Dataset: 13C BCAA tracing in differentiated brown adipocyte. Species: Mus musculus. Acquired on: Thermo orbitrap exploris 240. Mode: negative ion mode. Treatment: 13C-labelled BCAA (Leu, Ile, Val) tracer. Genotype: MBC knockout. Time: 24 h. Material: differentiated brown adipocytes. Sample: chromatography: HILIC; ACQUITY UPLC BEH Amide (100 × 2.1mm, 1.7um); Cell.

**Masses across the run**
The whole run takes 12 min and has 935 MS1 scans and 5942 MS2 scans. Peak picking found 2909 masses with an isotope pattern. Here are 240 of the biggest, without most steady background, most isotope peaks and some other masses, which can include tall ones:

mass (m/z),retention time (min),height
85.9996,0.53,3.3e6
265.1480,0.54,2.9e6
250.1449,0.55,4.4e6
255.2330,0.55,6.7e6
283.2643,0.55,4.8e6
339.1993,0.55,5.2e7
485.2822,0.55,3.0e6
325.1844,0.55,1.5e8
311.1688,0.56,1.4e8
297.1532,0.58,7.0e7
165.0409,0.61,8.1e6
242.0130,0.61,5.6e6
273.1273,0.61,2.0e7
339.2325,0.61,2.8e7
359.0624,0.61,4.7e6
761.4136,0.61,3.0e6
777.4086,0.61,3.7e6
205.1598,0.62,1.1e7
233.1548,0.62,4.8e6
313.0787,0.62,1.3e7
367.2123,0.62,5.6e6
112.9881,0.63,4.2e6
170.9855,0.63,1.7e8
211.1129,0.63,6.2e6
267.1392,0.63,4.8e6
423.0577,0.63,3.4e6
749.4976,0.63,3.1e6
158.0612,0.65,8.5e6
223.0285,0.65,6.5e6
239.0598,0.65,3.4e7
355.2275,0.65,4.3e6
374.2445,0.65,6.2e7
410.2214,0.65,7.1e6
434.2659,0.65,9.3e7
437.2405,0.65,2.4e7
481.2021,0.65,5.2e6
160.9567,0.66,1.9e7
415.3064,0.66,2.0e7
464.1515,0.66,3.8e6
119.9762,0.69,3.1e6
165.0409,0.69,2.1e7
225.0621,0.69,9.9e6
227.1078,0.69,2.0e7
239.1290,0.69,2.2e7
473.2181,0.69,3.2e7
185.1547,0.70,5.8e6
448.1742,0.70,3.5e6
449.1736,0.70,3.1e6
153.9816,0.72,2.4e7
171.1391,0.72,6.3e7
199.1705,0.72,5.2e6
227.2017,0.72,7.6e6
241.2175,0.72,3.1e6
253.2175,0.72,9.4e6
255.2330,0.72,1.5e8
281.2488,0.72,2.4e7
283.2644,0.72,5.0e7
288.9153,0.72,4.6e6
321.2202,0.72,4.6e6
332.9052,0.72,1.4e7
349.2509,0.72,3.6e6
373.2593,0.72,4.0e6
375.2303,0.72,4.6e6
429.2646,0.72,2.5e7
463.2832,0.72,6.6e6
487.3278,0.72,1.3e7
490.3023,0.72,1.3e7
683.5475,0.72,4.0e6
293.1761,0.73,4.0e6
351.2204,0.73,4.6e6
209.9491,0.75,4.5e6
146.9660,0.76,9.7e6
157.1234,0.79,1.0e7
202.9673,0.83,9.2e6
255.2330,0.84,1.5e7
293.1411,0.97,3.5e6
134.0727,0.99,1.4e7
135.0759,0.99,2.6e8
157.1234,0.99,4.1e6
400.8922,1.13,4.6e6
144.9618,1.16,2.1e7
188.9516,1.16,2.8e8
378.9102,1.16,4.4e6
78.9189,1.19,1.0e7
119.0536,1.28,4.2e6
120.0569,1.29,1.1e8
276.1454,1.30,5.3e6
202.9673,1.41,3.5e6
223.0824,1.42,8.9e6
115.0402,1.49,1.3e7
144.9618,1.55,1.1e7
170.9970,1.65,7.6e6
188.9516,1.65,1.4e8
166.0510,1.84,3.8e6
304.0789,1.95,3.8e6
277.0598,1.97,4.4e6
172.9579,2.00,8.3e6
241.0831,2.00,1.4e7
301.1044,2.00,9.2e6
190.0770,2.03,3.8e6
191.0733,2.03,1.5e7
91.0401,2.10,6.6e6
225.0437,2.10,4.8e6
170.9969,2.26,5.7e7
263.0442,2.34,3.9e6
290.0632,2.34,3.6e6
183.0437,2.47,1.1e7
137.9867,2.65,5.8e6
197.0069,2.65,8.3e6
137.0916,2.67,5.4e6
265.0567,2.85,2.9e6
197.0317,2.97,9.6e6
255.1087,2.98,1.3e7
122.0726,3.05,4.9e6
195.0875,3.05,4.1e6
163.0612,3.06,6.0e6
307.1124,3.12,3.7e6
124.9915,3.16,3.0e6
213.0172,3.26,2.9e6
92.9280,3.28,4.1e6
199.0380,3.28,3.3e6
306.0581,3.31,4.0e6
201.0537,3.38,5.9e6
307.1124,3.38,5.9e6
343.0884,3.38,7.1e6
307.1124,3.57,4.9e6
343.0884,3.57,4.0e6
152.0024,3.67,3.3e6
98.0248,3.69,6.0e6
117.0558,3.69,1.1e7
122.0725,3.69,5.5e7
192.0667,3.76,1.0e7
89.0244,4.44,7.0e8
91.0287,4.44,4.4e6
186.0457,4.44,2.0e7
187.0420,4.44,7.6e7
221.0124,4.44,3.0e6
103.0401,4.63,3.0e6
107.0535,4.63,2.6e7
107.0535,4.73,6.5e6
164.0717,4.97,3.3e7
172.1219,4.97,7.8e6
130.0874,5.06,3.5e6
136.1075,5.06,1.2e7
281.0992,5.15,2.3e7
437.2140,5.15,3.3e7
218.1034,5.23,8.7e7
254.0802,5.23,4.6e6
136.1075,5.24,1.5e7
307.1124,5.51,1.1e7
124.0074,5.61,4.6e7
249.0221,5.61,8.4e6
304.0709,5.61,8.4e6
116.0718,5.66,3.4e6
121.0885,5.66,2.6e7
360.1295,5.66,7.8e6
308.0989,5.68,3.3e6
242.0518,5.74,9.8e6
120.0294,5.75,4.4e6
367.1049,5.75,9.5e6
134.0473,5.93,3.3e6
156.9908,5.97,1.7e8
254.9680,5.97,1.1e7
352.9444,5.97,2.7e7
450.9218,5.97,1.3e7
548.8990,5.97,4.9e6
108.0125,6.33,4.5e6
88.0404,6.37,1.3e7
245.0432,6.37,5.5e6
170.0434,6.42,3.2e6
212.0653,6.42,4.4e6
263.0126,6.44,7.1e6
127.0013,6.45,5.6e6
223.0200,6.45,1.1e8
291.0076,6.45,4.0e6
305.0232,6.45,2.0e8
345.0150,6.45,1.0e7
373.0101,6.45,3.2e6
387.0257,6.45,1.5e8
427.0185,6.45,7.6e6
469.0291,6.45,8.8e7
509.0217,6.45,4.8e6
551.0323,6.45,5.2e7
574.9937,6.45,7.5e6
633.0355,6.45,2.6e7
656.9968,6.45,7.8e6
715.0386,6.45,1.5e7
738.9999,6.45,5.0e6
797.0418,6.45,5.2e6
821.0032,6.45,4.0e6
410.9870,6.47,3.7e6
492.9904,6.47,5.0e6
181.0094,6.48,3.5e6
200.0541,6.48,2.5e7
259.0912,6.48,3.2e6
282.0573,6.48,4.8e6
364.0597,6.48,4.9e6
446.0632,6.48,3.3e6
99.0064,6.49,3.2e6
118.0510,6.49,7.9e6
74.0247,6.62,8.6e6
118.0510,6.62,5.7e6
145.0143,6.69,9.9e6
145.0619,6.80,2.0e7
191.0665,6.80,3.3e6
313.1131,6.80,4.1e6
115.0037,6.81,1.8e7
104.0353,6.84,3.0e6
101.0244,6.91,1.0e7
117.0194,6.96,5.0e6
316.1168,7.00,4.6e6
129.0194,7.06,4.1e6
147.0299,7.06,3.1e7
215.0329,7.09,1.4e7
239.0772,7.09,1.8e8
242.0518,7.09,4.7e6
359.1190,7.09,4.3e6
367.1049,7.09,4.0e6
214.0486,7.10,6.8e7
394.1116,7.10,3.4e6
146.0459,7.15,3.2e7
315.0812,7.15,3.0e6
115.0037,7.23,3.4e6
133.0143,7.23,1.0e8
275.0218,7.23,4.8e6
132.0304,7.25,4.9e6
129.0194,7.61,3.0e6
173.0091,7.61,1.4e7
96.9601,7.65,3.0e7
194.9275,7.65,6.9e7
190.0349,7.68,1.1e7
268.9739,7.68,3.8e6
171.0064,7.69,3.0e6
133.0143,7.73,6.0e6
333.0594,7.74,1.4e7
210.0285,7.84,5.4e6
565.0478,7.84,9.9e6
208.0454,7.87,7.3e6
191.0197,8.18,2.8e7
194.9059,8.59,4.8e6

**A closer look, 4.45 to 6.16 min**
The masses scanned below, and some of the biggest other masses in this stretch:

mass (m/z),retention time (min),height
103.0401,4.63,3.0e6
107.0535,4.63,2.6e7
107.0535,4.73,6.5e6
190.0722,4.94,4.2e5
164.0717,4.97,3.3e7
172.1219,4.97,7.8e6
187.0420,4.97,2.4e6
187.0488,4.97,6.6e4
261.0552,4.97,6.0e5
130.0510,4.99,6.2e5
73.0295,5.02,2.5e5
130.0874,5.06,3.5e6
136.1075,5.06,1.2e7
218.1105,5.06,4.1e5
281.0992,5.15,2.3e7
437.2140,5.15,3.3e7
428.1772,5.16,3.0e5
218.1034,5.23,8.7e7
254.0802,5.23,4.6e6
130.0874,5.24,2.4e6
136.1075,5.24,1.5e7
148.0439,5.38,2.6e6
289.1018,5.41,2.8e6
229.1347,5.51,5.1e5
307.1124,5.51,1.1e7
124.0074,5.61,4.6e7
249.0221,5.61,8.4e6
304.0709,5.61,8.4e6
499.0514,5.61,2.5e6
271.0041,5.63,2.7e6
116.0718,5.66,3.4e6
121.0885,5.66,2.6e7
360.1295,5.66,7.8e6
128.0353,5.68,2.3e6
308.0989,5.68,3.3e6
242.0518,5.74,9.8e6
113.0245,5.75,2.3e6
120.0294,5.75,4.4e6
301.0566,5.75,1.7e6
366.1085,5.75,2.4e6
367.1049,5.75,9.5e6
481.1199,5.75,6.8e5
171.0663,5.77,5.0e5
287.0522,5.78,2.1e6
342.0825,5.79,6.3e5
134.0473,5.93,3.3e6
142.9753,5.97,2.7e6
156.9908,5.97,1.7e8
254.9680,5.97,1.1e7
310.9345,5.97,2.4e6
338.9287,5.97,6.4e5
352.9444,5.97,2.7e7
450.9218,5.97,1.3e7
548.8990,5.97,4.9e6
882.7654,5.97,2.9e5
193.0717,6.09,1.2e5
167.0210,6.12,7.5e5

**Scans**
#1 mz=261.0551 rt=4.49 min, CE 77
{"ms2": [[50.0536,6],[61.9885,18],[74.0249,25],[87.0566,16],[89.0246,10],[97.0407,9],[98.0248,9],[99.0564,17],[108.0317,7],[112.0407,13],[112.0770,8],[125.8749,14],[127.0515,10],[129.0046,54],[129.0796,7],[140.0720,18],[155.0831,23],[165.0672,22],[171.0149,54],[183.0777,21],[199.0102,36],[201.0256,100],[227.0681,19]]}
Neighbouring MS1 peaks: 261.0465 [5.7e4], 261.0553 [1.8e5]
The ion is C9H13N2O5S-. Much of the strong signal is not assigned to this ion.

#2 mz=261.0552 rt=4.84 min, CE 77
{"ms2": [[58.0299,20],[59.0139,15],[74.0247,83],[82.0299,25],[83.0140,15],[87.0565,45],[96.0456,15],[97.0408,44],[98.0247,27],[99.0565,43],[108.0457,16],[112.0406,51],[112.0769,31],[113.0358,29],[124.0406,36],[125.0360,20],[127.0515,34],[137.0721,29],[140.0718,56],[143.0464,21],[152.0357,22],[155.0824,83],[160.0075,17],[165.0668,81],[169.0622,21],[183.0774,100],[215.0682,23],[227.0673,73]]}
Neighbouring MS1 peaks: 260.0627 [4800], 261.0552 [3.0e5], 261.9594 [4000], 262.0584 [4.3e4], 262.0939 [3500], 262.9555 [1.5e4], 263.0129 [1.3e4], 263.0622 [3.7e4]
The ion is C9H13N2O5S-.
Assigned peaks: 58.0299 C2H4NO- | 59.0139 C2H3O2- | 74.0247 C2H4NO2- | 82.0299 C4H4NO- | 83.0140 C4H3O2- | 87.0565 C3H7N2O- | 96.0456 C5H6NO- | 97.0408 C4H5N2O- | 98.0247 C4H4NO2- | 99.0565 C4H7N2O- | 108.0457 C6H6NO- | 112.0406 C5H6NO2- | 112.0769 C6H10NO- | 113.0358 C4H5N2O2- | 124.0406 C6H6NO2- | 125.0360 C5H5N2O2- | 127.0515 C5H7N2O2- | 137.0721 C7H9N2O- | 140.0718 C7H10NO2- | 143.0464 C5H7N2O3- | 152.0357 C7H6NO3- | 155.0824 C7H11N2O2- | 160.0075 C5H6NO3S- | 165.0668 C8H9N2O2- (loss of CH4O3S) | 169.0622 C7H9N2O3- (loss of C2H4O2S) | 183.0774 C8H11N2O3- (loss of CH2O2S) | 215.0682 C8H11N2O5- (loss of CH2S) | 227.0673 C9H11N2O5- (loss of H2S)

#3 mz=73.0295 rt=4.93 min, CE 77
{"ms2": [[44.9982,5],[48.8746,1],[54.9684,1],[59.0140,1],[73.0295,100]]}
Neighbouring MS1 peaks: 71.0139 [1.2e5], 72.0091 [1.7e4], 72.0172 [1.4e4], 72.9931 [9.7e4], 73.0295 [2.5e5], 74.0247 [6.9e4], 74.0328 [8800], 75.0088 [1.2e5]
The ion is C3H5O2-.
Assigned peaks: 44.9982 CHO2- (loss of C2H4) | 59.0140 C2H3O2- (loss of CH2) | 73.0295 C3H5O2- precursor

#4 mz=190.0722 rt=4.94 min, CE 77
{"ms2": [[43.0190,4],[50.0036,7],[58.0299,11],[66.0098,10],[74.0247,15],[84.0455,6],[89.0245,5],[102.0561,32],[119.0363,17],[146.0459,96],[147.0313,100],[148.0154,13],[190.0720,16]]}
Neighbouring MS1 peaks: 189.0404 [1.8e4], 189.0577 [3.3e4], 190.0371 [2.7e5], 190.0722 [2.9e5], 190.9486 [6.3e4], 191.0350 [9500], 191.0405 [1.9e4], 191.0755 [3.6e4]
The ion is C7H12NO5-. The spectrum may be mixed.
Assigned peaks: 43.0190 C2H3O- | 50.0036 C3N- | 58.0299 C2H4NO- | 74.0247 C2H4NO2- | 84.0455 C4H6NO- | 89.0245 C3H5O3- | 102.0561 C4H8NO2- (loss of C3H4O3) | 146.0459 C5H8NO4- (loss of C2H4O) | 190.0720 C7H12NO5- precursor

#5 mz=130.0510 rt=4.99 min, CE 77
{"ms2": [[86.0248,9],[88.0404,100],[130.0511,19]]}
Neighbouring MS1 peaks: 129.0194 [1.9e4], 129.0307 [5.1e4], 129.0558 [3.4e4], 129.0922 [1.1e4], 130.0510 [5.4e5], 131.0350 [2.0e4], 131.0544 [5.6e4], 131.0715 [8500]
The ion is C5H8NO3-. Possibly formed in the source.
Assigned peaks: 86.0248 C3H4NO2- (loss of C2H4O) | 88.0404 C3H6NO2- (loss of C2H2O) | 130.0511 C5H8NO3- precursor

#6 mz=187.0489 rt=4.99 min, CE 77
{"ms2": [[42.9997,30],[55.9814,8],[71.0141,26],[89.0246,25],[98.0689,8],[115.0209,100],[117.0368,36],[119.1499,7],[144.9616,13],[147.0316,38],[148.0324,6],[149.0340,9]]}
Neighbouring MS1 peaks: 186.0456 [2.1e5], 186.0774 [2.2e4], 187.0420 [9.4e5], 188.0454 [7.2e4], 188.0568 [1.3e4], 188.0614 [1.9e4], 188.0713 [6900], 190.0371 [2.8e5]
By mass alone: 71.0141 C3H3O2-. The spectrum may be mixed.

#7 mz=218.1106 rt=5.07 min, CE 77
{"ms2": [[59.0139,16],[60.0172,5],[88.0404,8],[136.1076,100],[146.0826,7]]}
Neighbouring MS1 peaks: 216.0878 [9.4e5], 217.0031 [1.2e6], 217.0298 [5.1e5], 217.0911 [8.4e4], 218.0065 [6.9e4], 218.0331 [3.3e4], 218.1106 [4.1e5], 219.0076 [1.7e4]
No confident match or formula.

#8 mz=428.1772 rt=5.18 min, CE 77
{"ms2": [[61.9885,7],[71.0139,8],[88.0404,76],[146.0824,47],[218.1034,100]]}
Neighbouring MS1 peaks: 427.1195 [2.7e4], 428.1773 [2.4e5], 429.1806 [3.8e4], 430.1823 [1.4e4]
Tentative composition C16H30NO12-.
Assigned peaks: 71.0139 C3H3O2- | 88.0404 C3H6NO2- | 146.0824 C6H12NO3- | 218.1034 C9H16NO5-

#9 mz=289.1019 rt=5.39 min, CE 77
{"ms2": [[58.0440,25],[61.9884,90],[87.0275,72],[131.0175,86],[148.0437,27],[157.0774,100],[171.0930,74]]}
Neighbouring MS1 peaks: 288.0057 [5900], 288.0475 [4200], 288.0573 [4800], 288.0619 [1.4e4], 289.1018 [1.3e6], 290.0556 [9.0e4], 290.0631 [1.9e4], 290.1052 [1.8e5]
The ion is C15H17N2O2S-. This ion alone may not settle the call.
Assigned peaks: 87.0275 C4H7S- | 131.0175 C5H7O2S- | 148.0437 C5H10NO2S- | 157.0774 C10H9N2- | 171.0930 C11H11N2-

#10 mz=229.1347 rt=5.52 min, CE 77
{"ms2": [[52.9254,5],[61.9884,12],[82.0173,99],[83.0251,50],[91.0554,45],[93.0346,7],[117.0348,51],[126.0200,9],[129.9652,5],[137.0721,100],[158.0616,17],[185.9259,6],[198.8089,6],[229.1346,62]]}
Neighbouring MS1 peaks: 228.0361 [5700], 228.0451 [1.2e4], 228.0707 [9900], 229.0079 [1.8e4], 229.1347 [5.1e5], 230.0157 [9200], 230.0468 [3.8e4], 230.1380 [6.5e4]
The ion is C14H17N2O-.
Assigned peaks: 82.0173 C3H2N2O-• | 83.0251 C3H3N2O- | 91.0554 C7H7- | 93.0346 C6H5O- | 117.0348 C8H5O- | 137.0721 C7H9N2O- (loss of C7H8) | 158.0616 C10H8NO- (loss of C4H9N) | 229.1346 C14H17N2O- precursor

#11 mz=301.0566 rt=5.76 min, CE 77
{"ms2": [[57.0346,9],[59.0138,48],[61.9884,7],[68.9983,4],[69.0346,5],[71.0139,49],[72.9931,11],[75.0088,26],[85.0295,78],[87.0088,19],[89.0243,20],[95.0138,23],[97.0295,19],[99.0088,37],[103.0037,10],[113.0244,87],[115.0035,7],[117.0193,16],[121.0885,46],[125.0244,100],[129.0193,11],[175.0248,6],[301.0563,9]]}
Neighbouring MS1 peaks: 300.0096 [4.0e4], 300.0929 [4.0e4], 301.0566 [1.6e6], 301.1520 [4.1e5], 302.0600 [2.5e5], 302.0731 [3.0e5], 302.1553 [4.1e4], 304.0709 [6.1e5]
The ion is C12H13O9-.
Assigned peaks: 57.0346 C3H5O- | 59.0138 C2H3O2- | 68.9983 C3HO2- | 69.0346 C4H5O- | 71.0139 C3H3O2- | 72.9931 C2HO3- | 75.0088 C2H3O3- | 85.0295 C4H5O2- | 87.0088 C3H3O3- | 89.0243 C3H5O3- | 95.0138 C5H3O2- | 97.0295 C5H5O2- | 99.0088 C4H3O3- | 103.0037 C3H3O4- | 113.0244 C5H5O3- | 115.0035 C4H3O4- | 117.0193 C4H5O4- | 125.0244 C6H5O3- | 129.0193 C5H5O4- | 175.0248 C6H7O6- | 301.0563 C12H13O9- precursor

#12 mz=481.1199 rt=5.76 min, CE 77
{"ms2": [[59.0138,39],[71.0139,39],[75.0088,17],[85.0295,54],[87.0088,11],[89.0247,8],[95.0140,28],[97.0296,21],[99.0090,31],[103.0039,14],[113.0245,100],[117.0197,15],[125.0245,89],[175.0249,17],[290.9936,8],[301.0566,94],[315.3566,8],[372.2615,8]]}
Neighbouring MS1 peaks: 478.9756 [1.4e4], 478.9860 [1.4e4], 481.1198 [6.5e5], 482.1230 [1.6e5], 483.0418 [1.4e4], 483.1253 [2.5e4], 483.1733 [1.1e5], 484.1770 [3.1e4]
Tentative composition C18H25O15-.
Assigned peaks: 59.0138 C2H3O2- | 71.0139 C3H3O2- | 75.0088 C2H3O3- | 85.0295 C4H5O2- | 87.0088 C3H3O3- | 89.0247 C3H5O3- | 95.0140 C5H3O2- | 97.0296 C5H5O2- | 99.0090 C4H3O3- | 103.0039 C3H3O4- | 113.0245 C5H5O3- | 117.0197 C4H5O4- | 125.0245 C6H5O3- | 175.0249 C6H7O6- | 301.0566 C12H13O9-

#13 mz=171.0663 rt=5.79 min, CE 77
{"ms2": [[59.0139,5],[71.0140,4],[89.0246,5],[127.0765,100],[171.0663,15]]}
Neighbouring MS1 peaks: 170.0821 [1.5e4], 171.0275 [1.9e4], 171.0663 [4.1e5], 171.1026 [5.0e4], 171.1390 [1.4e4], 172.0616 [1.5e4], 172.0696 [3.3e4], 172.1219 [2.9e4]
Ion C8H11O4-, likely [M-H]- of C8H12O4; structure open.
Assigned peaks: 59.0139 C2H3O2- | 71.0140 C3H3O2- | 89.0246 C3H5O3- (loss of C5H6O) | 127.0765 C7H11O2- (loss of CO2) | 171.0663 C8H11O4- precursor

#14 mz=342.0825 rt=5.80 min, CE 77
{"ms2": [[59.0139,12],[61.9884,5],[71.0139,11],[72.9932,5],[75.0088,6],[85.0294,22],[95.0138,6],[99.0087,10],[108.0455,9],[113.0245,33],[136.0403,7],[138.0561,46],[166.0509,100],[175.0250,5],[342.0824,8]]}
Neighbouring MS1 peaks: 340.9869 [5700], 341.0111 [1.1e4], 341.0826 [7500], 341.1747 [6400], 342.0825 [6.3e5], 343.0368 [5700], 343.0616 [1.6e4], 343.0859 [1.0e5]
Ion C14H16NO9-, likely [M-H]- of C14H17NO9; structure open.
Assigned peaks: 59.0139 C2H3O2- | 71.0139 C3H3O2- | 72.9932 C2HO3- | 75.0088 C2H3O3- | 85.0294 C4H5O2- | 95.0138 C5H3O2- | 99.0087 C4H3O3- | 108.0455 C6H6NO- | 113.0245 C5H5O3- | 136.0403 C7H6NO2- | 138.0561 C7H8NO2- | 166.0509 C8H8NO3- | 175.0250 C6H7O6- | 342.0824 C14H16NO9- precursor

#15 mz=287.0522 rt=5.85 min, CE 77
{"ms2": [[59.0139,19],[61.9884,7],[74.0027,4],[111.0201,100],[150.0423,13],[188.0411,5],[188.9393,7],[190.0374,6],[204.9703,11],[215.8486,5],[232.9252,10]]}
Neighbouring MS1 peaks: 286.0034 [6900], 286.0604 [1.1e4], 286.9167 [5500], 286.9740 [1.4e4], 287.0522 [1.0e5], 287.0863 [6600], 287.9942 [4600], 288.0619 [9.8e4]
The ion is C10H11N2O8-.
Assigned peaks: 59.0139 C2H3O2- | 111.0201 C4H3N2O2-

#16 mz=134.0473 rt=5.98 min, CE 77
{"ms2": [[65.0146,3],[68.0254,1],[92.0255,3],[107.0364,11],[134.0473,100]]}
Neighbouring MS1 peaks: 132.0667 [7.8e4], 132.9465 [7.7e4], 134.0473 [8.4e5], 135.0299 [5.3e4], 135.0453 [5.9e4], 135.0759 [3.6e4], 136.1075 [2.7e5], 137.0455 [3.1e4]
The ion is C5H4N5-.
Assigned peaks: 65.0146 C3HN2- (loss of C2H3N3) | 92.0255 C4H2N3- (loss of CH2N2) | 107.0364 C4H3N4- (loss of HCN) | 134.0473 C5H4N5- precursor

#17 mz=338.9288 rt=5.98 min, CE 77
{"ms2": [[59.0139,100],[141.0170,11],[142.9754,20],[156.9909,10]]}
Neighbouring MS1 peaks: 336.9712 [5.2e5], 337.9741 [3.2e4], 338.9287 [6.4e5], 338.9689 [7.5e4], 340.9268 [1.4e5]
Reads as salt cluster ion (C5H10O10PK2-).

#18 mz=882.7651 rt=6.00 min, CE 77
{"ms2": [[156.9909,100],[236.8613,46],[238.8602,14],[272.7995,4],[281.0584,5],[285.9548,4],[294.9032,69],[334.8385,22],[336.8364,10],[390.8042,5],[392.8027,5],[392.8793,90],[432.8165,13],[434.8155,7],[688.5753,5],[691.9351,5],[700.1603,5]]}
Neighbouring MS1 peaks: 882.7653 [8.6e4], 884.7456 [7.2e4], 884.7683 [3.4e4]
Reads as salt cluster ion (C12H12O24ClNa10K2-).

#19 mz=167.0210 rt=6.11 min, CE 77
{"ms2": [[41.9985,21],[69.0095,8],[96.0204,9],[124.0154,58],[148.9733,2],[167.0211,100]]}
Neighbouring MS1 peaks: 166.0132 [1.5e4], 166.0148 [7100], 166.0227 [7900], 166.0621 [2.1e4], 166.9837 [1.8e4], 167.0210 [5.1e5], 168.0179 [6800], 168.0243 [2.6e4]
[M-H]-, C5H4N4O3, [nH]1c(O)nc2c(O)nc(O)nc12, Uric acid [level 2].
Assigned peaks: 41.9985 CNO- | 69.0095 C2HN2O- (loss of C3H2N2O2) | 96.0204 C3H2N3O- (loss of C2HNO2) | 124.0154 C4H2N3O2- (loss of HNCO) | 167.0211 C5H3N4O3- precursor

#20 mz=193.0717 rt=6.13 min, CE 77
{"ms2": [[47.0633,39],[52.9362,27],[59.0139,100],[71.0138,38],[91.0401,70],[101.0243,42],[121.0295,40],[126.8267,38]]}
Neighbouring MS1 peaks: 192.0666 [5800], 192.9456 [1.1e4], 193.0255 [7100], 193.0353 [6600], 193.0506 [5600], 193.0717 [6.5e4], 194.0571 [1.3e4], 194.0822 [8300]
The ion is C7H13O6-.
Assigned peaks: 59.0139 C2H3O2- | 71.0138 C3H3O2- | 91.0401 C3H7O3- | 101.0243 C4H5O3- (loss of C3H8O3) | 121.0295 C7H5O2-

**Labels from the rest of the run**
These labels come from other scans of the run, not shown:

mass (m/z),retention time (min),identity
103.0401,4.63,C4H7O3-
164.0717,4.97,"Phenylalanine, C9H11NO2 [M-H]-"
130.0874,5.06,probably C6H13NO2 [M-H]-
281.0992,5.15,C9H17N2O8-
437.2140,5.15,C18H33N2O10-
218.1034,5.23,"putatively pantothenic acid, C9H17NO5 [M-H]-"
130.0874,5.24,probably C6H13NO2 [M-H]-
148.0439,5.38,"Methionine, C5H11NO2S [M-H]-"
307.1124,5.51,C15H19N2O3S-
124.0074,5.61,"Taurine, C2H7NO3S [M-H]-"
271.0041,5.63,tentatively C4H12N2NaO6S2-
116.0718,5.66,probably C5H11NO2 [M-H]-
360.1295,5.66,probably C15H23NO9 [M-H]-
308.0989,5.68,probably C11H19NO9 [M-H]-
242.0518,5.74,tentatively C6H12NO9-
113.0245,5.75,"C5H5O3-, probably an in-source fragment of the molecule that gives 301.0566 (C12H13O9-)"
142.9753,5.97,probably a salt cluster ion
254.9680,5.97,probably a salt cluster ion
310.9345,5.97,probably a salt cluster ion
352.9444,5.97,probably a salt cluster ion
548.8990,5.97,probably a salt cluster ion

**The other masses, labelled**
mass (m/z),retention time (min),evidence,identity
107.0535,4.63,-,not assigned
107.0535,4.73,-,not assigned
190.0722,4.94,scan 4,C7H12NO5- (the spectrum may be mixed)
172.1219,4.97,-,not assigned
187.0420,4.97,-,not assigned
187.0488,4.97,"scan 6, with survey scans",probably an isotope peak of 186.0456
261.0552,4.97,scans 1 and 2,probably C9H13N2O5S- (the spectrum may be mixed)
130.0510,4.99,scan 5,C5H8NO3-
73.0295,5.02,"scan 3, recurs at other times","C3H5O2- (perhaps background, or a peak's tail)"
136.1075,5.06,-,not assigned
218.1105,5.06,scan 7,not assigned
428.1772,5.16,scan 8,tentatively C16H30NO12-
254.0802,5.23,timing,probably [M+Cl]- of the molecule that gives 218.1034 (putatively pantothenic acid)
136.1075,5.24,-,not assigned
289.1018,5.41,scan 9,probably C15H17N2O2S-
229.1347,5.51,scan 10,C14H17N2O-
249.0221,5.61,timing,probably [2M-H]- of the molecule that gives 124.0074 (Taurine)
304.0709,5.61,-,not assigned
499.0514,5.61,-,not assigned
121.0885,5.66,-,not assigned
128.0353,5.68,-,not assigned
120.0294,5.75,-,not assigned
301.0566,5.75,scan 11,C12H13O9-
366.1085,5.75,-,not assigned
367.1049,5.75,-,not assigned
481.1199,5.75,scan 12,tentatively C18H25O15-
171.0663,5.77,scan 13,probably C8H12O4 [M-H]-
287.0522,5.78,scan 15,C10H11N2O8-
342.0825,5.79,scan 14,probably C14H17NO9 [M-H]-
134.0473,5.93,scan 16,C5H4N5-
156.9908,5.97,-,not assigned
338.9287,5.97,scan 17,probably a salt cluster ion
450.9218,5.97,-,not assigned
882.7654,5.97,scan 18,probably a salt cluster ion
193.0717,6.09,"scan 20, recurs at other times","C7H13O6- (perhaps background, or a peak's tail)"
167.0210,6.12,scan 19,"putatively Uric acid, C5H4N4O3 [M-H]-"

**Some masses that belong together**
- At 5.23 min, 2 masses probably come from one molecule, putatively pantothenic acid (C9H17NO5): 218.1034 [M-H]- and 254.0802 [M+Cl]-.
- At 5.61 min, 2 masses probably come from one molecule, Taurine (C2H7NO3S): 124.0074 [M-H]- and 249.0221 [2M-H]-.